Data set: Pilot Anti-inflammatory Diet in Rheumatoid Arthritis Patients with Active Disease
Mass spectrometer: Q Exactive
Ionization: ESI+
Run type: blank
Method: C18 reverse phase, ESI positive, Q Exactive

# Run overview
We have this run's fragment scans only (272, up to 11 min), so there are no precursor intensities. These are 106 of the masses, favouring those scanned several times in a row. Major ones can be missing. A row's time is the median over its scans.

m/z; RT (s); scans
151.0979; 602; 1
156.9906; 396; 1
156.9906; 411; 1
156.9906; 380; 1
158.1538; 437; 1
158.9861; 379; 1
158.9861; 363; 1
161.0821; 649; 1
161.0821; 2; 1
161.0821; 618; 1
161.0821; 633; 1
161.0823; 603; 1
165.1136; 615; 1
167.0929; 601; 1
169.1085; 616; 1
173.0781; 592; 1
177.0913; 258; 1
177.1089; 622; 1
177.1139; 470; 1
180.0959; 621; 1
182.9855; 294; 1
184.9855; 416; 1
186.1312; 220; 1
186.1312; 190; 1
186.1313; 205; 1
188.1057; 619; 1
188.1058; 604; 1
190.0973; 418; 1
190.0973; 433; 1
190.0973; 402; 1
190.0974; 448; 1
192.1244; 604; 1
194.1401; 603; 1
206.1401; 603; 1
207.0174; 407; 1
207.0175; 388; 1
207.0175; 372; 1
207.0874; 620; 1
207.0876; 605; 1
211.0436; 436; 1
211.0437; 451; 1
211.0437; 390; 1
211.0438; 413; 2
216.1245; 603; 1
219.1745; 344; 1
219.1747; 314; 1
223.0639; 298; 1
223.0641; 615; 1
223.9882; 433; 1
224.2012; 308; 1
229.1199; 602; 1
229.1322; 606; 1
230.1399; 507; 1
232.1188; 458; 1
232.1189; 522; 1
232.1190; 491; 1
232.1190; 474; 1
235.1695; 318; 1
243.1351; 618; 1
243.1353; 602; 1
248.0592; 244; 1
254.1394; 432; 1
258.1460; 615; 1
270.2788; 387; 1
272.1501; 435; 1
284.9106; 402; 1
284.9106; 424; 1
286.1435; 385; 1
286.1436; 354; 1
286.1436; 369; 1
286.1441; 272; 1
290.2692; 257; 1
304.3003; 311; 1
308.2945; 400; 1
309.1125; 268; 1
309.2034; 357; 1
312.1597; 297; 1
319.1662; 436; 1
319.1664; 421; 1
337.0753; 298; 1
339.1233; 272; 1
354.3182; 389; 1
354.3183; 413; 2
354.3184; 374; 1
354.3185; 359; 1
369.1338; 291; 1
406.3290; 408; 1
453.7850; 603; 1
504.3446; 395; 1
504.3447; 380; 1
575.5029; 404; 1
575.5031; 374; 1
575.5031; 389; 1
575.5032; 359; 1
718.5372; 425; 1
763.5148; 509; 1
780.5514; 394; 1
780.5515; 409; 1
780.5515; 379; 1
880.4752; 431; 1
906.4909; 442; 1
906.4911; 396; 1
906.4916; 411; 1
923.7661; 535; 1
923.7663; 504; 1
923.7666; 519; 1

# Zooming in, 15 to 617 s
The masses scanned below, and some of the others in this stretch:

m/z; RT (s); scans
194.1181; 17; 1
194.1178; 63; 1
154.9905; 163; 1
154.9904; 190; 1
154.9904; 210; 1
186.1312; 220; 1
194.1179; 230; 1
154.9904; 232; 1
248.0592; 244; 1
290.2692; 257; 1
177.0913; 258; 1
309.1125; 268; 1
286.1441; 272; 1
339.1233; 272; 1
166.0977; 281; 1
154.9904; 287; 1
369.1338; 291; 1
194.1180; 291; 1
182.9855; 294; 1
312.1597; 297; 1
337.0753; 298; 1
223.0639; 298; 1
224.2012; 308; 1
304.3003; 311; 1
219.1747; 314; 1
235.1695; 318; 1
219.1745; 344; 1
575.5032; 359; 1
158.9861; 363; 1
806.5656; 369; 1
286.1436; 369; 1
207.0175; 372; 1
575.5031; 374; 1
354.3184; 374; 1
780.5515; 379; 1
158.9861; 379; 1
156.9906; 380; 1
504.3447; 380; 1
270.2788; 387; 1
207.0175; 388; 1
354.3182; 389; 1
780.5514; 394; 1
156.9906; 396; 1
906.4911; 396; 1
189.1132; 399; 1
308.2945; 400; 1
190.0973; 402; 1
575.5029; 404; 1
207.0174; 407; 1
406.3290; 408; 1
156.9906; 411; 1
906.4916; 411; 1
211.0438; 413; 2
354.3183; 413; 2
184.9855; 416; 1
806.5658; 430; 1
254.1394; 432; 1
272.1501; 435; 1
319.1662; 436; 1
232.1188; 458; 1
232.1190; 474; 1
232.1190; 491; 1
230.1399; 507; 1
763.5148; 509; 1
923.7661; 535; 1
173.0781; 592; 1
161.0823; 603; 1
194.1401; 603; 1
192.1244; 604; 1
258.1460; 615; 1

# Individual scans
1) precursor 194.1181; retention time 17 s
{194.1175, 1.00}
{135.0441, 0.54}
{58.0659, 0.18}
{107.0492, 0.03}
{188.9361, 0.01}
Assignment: Tentatively (4-carboxyphenyl)methyl-trimethylazanium, C[N+](C)(C)Cc1ccc(C(=O)O)cc1 (C11H16NO2, [M]+). (p = 0.58).
Peak formulas, by exact mass: 194.1175 C11H16NO2+ precursor; 135.0441 C8H7O2+ (C3H9N lost); 107.0492 C7H7O+ (C4H9NO lost); 58.0659 C3H8N+
Structure candidates for C11H16NO2 [M]+, most likely first: (4-carboxyphenyl)methyl-trimethylazanium, C[N+](C)(C)Cc1ccc(C(=O)O)cc1: 0.58; (3-carboxyphenyl)methyl-trimethylazanium, C[N+](C)(C)Cc1cccc(C(=O)O)c1: 0.06; none of these: 0.36

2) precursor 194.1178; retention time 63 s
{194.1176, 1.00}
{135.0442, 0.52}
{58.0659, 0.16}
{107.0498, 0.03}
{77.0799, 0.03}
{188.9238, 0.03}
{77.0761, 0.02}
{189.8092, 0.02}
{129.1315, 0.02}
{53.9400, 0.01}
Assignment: Tentatively (4-carboxyphenyl)methyl-trimethylazanium, C[N+](C)(C)Cc1ccc(C(=O)O)cc1 (C11H16NO2, [M]+). (p = 0.57).
Peak formulas, by exact mass: 194.1176 C11H16NO2+ precursor; 135.0442 C8H7O2+ (C3H9N lost); 107.0498 C7H7O+ (C4H9NO lost); 58.0659 C3H8N+
Structure candidates for C11H16NO2 [M]+, most likely first: (4-carboxyphenyl)methyl-trimethylazanium, C[N+](C)(C)Cc1ccc(C(=O)O)cc1: 0.57; (3-carboxyphenyl)methyl-trimethylazanium, C[N+](C)(C)Cc1cccc(C(=O)O)c1: 0.06; none of these: 0.37

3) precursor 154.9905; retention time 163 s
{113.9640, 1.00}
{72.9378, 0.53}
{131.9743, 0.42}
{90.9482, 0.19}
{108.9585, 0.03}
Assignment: Reads as inorganic or metal-containing ion. (p = 0.80)

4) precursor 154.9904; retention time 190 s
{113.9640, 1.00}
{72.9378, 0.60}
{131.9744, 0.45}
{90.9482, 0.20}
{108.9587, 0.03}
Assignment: Reads as inorganic or metal-containing ion. (p = 0.80)

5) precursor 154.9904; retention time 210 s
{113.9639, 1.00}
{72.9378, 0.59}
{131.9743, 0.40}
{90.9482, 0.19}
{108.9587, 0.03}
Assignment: Reads as inorganic or metal-containing ion. (p = 0.80)

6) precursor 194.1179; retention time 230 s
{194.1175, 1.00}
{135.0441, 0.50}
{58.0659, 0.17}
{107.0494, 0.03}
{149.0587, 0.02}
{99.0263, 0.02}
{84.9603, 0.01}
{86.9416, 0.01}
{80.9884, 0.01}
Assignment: Tentatively (4-carboxyphenyl)methyl-trimethylazanium, C[N+](C)(C)Cc1ccc(C(=O)O)cc1 (C11H16NO2, [M]+). (p = 0.58).
Peak formulas, by exact mass: 194.1175 C11H16NO2+ precursor; 135.0441 C8H7O2+ (C3H9N lost); 107.0494 C7H7O+ (C4H9NO lost); 58.0659 C3H8N+
Structure candidates for C11H16NO2 [M]+, most likely first: (4-carboxyphenyl)methyl-trimethylazanium, C[N+](C)(C)Cc1ccc(C(=O)O)cc1: 0.58; (3-carboxyphenyl)methyl-trimethylazanium, C[N+](C)(C)Cc1cccc(C(=O)O)c1: 0.06; none of these: 0.36

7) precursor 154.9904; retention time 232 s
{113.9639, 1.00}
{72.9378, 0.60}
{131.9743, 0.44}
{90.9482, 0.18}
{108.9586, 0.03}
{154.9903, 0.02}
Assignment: Reads as inorganic or metal-containing ion. (p = 0.80)

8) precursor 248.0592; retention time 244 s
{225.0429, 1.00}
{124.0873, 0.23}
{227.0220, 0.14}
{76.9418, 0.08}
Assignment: Reads as siloxane background ion. (p = 0.95)

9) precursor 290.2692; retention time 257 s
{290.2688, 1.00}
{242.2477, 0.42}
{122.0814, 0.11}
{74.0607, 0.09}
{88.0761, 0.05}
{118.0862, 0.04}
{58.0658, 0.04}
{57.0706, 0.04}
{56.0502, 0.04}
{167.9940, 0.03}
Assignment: Ion C16H36NO3+, likely [M+H]+ of C16H35NO3; structure open. (p = 0.88). Class: Organonitrogen compounds.
Peak formulas, by exact mass: 290.2688 C16H36NO3+ precursor; 242.2477 C15H32NO+ (CH4O2 lost); 122.0814 C4H12NO3+; 118.0862 C5H12NO2+; 88.0761 C4H10NO+; 74.0607 C3H8NO+; 58.0658 C3H8N+; 57.0706 C4H9+; 56.0502 C3H6N+
Structure candidates for C16H35NO3 [M+H]+, most likely first: N,N-bis(2-hydroxyethyl)dodecan-1-amine oxide, CCCCCCCCCCCC[N+]([O-])(CCO)CCO: 0.49; none of these: 0.51

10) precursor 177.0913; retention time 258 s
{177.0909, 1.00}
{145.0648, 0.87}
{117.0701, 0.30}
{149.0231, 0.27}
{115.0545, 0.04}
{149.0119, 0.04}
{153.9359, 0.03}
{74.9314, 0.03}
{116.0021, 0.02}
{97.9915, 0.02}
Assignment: Mass differences fit CH4O to 145.0648, C2H4O2 to 117.0701. By mass alone: 117.0701 C9H9+.

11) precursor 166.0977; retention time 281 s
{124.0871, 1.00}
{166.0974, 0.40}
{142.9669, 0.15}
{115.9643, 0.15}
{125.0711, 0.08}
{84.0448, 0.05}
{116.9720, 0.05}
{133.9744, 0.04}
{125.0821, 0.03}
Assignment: Ion C8H12N3O+, likely [M+H]+ of C8H11N3O; structure open. (p = 0.88).
Peak formulas, by exact mass: 166.0974 C8H12N3O+ precursor; 125.0711 C6H9N2O+ (C2H3N lost); 124.0871 C6H10N3+ (C2H2O lost); 84.0448 C4H6NO+ (C4H6N2 lost)
Structure candidates for C8H11N3O [M+H]+, most likely first: N-(2,5-dimethylpyrimidin-4-yl)acetamide, CC(=O)Nc1nc(C)ncc1C (in silico): 0.08; N-(4,6-dimethylpyrimidin-2-yl)acetamide, CC(=O)Nc1nc(C)cc(C)n1: 0.04; none of these: 0.88

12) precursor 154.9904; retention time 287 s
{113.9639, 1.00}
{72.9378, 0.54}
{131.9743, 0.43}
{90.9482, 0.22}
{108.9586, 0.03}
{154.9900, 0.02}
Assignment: Reads as inorganic or metal-containing ion. (p = 0.80)

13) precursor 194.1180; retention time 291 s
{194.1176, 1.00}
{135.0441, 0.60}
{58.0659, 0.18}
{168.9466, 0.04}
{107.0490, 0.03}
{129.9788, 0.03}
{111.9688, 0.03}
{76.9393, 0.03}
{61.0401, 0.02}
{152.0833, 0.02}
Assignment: Tentatively (4-carboxyphenyl)methyl-trimethylazanium, C[N+](C)(C)Cc1ccc(C(=O)O)cc1 (C11H16NO2, [M]+). (p = 0.57).
Peak formulas, by exact mass: 194.1176 C11H16NO2+ precursor; 135.0441 C8H7O2+ (C3H9N lost); 107.0490 C7H7O+ (C4H9NO lost); 58.0659 C3H8N+
Structure candidates for C11H16NO2 [M]+, most likely first: (4-carboxyphenyl)methyl-trimethylazanium, C[N+](C)(C)Cc1ccc(C(=O)O)cc1: 0.57; (3-carboxyphenyl)methyl-trimethylazanium, C[N+](C)(C)Cc1cccc(C(=O)O)c1: 0.06; none of these: 0.37

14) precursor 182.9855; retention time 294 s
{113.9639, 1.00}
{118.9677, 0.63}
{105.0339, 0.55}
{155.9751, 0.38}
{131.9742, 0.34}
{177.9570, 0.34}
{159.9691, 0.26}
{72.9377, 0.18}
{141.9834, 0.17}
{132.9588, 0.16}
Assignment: Reads as inorganic or metal-containing ion. (p = 0.80)

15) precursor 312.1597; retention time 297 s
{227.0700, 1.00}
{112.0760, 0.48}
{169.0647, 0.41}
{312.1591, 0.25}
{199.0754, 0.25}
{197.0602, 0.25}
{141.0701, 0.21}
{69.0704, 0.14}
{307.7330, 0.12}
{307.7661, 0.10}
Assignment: [M+H]+ of C19H21NO3, probably Piperettine, O=C(C=CC=CC=Cc1ccc2c(c1)OCO2)N1CCCCC1. (p = 0.70). Class: Benzodioxoles.
Peak formulas, by exact mass: 312.1591 C19H22NO3+ precursor; 227.0700 C14H11O3+ (*C(=O)C=CC=CC=Cc1ccc2c(c1)OCO2); 199.0754 C13H11O2+ (*C=CC=CC=Cc1ccc2c(c1)OCO2); 197.0602 C13H9O2+; 169.0647 C12H9O+; 141.0701 C11H9+; 112.0760 C6H10NO+ (*C(=O)N1CCCCC1); 69.0704 C5H9+
Structure candidates for C19H21NO3 [M+H]+, most likely first: Piperettine, O=C(C=CC=CC=Cc1ccc2c(c1)OCO2)N1CCCCC1: 0.70; none of these: 0.30

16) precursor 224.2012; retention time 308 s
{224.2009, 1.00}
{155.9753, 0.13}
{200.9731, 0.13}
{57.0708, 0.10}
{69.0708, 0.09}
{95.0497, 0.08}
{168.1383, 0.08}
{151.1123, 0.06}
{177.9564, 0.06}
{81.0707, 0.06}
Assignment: Tentative composition C14H26NO+. This spectrum alone may not be enough to confirm it. (p = 0.78).
Peak formulas, by exact mass: 224.2009 C14H26NO+ precursor; 168.1383 C10H18NO+ (C4H8 lost); 151.1123 C10H15O+ (C4H11N lost); 95.0497 C6H7O+; 81.0707 C6H9+; 69.0708 C5H9+; 57.0708 C4H9+

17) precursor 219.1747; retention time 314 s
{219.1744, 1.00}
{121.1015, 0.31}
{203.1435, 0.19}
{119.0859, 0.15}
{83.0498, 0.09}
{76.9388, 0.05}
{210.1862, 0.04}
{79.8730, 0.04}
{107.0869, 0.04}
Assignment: Tentatively Turmerone, CC(C)=CC(=O)CC(C)C1=CCC(C)=CC1 (C15H22O, [M+H]+). (p = 0.58). Class: Prenol lipids.
Peak formulas, by exact mass: 219.1744 C15H23O+ precursor; 203.1435 C14H19O+ (CH4 lost); 121.1015 C9H13+ (C6H10O lost); 119.0859 C9H11+; 83.0498 C5H7O+
Structure candidates for C15H22O [M+H]+, most likely first: Turmerone, CC(C)=CC(=O)CC(C)C1=CCC(C)=CC1: 0.58; CC(C)=CC(=O)CC1(C)C2CC3C(C2)C31C: 0.04; none of these: 0.38

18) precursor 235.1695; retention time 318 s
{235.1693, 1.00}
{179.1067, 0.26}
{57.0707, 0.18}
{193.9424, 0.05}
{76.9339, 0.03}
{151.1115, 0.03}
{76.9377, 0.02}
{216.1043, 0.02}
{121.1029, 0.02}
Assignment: [M+H]+ of C15H22O2, probably 3,5-Ditert-butyl-4-hydroxybenzaldehyde, CC(C)(C)c1cc(C=O)cc(C(C)(C)C)c1O. (p = 0.85).
Peak formulas, by exact mass: 235.1693 C15H23O2+ precursor; 179.1067 C11H15O2+ (*c1cc(C=O)cc(C(C)(C)C)c1O); 151.1115 C10H15O+ (C5H8O lost); 57.0707 C4H9+ (*C(C)(C)C)
Structure candidates for C15H22O2 [M+H]+, most likely first: 3,5-Ditert-butyl-4-hydroxybenzaldehyde, CC(C)(C)c1cc(C=O)cc(C(C)(C)C)c1O: 0.85; 3,5-Di-tert-butylsalicylaldehyde, CC(C)(C)c1cc(C=O)c(O)c(C(C)(C)C)c1: 0.06; none of these: 0.09

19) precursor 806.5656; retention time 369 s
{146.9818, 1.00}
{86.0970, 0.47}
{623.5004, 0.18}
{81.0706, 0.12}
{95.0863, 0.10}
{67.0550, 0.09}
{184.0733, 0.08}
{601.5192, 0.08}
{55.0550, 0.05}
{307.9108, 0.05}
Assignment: Ion C44H82NNaO8P+, likely [M+Na]+ of C44H82NO8P; structure open. (p = 0.80).
Peak formulas, by exact mass: 146.9818 C2H5NaO4P+; 95.0863 C7H11+; 86.0970 C5H12N+; 81.0706 C6H9+; 67.0550 C5H7+; 55.0550 C4H7+

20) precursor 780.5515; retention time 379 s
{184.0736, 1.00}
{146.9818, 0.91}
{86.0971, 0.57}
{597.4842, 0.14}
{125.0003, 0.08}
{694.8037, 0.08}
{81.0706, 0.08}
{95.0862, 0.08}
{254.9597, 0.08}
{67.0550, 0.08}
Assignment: Tentative composition C42H80NNaO8P+. (p = 0.88). Class: Glycerophospholipids.
Peak formulas, by exact mass: 146.9818 C2H5NaO4P+; 95.0862 C7H11+; 86.0971 C5H12N+; 81.0706 C6H9+; 67.0550 C5H7+

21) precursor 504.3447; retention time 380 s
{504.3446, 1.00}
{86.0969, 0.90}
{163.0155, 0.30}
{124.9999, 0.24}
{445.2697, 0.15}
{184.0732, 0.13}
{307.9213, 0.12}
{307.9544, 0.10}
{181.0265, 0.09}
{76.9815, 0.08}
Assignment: Tentative composition C26H51NO6P+. This scan alone may not settle the call. (p = 0.82).
Peak formulas, by exact mass: 504.3446 C26H51NO6P+ precursor; 445.2697 C23H42O6P+ (C3H9N lost); 184.0732 C5H15NO4P+; 181.0265 C5H10O5P+; 163.0155 C5H8O4P+; 124.9999 C2H6O4P+; 86.0969 C5H12N+

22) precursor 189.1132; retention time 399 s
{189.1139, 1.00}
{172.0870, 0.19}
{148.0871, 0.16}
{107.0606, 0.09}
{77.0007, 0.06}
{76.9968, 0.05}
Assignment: Tentative composition C10H13N4+. (p = 0.82).
Peak formulas, by exact mass: 189.1139 C10H13N4+ precursor; 172.0870 C10H10N3+ (NH3 lost); 148.0871 C8H10N3+ (C2H3N lost); 107.0606 C6H7N2+ (C4H6N2 lost)

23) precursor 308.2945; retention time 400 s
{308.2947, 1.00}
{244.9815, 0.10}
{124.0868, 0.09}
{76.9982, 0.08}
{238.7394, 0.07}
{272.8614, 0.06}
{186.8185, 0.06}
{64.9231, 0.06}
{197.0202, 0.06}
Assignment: Tentative composition C20H38NO+. This scan alone may not settle the call.

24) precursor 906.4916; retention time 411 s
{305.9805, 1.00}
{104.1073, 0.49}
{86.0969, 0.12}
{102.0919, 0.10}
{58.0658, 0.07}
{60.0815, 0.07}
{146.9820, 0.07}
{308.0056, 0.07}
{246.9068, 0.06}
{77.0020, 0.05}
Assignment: By mass alone: 104.1073 C5H14NO+, 86.0969 C5H12N+, 60.0815 C3H10N+, 58.0658 C3H8N+.

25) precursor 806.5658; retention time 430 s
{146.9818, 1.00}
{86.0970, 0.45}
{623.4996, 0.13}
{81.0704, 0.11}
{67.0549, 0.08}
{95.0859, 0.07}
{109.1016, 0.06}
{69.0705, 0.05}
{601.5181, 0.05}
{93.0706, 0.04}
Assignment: Ion C44H82NNaO8P+, likely [M+Na]+ of C44H82NO8P; structure open. (p = 0.82).
Peak formulas, by exact mass: 146.9818 C2H5NaO4P+; 109.1016 C8H13+; 95.0859 C7H11+; 93.0706 C7H9+; 86.0970 C5H12N+; 81.0704 C6H9+; 69.0705 C5H9+; 67.0549 C5H7+

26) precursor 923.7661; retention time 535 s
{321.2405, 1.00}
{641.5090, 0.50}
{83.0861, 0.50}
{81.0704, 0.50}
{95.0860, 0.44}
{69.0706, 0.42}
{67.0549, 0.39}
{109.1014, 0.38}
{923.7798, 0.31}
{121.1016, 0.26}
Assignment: Tentative composition C57H104NaO7+.
Peak formulas, by exact mass: 641.5090 C39H70NaO5+; 121.1016 C9H13+; 109.1014 C8H13+; 95.0860 C7H11+; 83.0861 C6H11+; 81.0704 C6H9+; 69.0706 C5H9+; 67.0549 C5H7+

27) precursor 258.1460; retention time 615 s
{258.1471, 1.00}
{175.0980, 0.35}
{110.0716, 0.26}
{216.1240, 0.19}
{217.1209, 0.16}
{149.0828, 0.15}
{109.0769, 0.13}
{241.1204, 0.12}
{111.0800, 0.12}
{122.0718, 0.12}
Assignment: Tentative composition C12H16N7+. Another ion of the same compound would help confirm this. (p = 0.69).
Peak formulas, by exact mass: 258.1471 C12H16N7+ precursor; 241.1204 C12H13N6+ (NH3 lost); 217.1209 C10H13N6+ (C2H3N lost); 216.1240 C11H14N5+ (CH2N2 lost); 175.0980 C9H11N4+ (C3H5N3 lost); 149.0828 C7H9N4+; 122.0718 C6H8N3+; 110.0716 C5H8N3+; 109.0769 C6H9N2+

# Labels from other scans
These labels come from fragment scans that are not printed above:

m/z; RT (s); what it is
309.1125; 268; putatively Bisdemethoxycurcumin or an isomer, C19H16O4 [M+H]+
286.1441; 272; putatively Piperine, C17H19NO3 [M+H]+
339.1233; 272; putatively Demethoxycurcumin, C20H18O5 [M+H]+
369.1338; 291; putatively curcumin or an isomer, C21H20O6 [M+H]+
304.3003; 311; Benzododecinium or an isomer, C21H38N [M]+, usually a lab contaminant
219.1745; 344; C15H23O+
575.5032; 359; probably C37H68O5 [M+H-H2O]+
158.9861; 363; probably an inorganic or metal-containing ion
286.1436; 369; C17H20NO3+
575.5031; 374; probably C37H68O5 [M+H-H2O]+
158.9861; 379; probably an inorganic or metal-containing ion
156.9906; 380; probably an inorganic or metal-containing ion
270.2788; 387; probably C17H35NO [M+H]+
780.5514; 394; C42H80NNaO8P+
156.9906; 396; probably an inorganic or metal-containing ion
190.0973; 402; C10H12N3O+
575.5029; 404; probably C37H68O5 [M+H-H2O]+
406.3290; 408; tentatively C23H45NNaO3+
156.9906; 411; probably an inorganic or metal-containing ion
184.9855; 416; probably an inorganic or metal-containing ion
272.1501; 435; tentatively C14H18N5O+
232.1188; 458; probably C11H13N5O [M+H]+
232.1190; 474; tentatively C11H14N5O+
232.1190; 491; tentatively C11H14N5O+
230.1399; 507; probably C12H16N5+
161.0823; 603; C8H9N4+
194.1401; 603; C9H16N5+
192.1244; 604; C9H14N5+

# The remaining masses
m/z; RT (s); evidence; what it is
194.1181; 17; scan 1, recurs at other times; tentatively (4-carboxyphenyl)methyl-trimethylazanium, C11H16NO2 [M]+, usually a lab contaminant (perhaps background, or a peak's tail)
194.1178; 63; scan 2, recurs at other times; tentatively (4-carboxyphenyl)methyl-trimethylazanium, C11H16NO2 [M]+, usually a lab contaminant (perhaps background, or a peak's tail)
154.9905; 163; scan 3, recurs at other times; probably an inorganic or metal-containing ion (perhaps background, or a peak's tail)
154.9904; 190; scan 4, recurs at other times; probably an inorganic or metal-containing ion (perhaps background, or a peak's tail)
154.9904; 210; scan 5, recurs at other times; probably an inorganic or metal-containing ion (perhaps background, or a peak's tail)
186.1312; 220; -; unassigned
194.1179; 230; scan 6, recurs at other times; tentatively (4-carboxyphenyl)methyl-trimethylazanium, C11H16NO2 [M]+, usually a lab contaminant (perhaps background, or a peak's tail)
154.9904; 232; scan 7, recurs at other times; probably an inorganic or metal-containing ion (perhaps background, or a peak's tail)
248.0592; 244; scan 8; probably a siloxane background ion
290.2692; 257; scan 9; probably C16H35NO3 [M+H]+
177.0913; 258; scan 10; unassigned
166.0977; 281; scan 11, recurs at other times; probably C8H11N3O [M+H]+ (perhaps background, or a peak's tail)
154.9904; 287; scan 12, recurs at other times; probably an inorganic or metal-containing ion (perhaps background, or a peak's tail)
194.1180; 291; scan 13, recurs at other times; tentatively (4-carboxyphenyl)methyl-trimethylazanium, C11H16NO2 [M]+, usually a lab contaminant (perhaps background, or a peak's tail)
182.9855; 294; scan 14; probably an inorganic or metal-containing ion
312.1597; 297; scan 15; likely Piperettine, C19H21NO3 [M+H]+
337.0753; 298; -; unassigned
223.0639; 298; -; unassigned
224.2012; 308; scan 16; tentatively C14H26NO+
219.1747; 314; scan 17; tentatively Turmerone, C15H22O [M+H]+
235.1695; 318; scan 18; likely 3,5-Ditert-butyl-4-hydroxybenzaldehyde, C15H22O2 [M+H]+, usually a lab contaminant
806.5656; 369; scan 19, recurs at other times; probably C44H82NO8P [M+Na]+ (perhaps background, or a peak's tail)
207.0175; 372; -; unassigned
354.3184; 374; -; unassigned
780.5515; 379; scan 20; tentatively C42H80NNaO8P+
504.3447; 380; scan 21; tentatively C26H51NO6P+
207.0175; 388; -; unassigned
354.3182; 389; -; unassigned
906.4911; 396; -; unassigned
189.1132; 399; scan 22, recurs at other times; tentatively C10H13N4+ (perhaps background, or a peak's tail)
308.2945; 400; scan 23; tentatively C20H38NO+
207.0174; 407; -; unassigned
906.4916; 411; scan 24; unassigned
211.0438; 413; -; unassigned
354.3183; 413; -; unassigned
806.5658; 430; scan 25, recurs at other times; probably C44H82NO8P [M+Na]+ (perhaps background, or a peak's tail)
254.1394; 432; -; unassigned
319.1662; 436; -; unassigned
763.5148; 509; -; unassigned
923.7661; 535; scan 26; tentatively C57H104NaO7+
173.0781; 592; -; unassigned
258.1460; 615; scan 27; tentatively C12H16N7+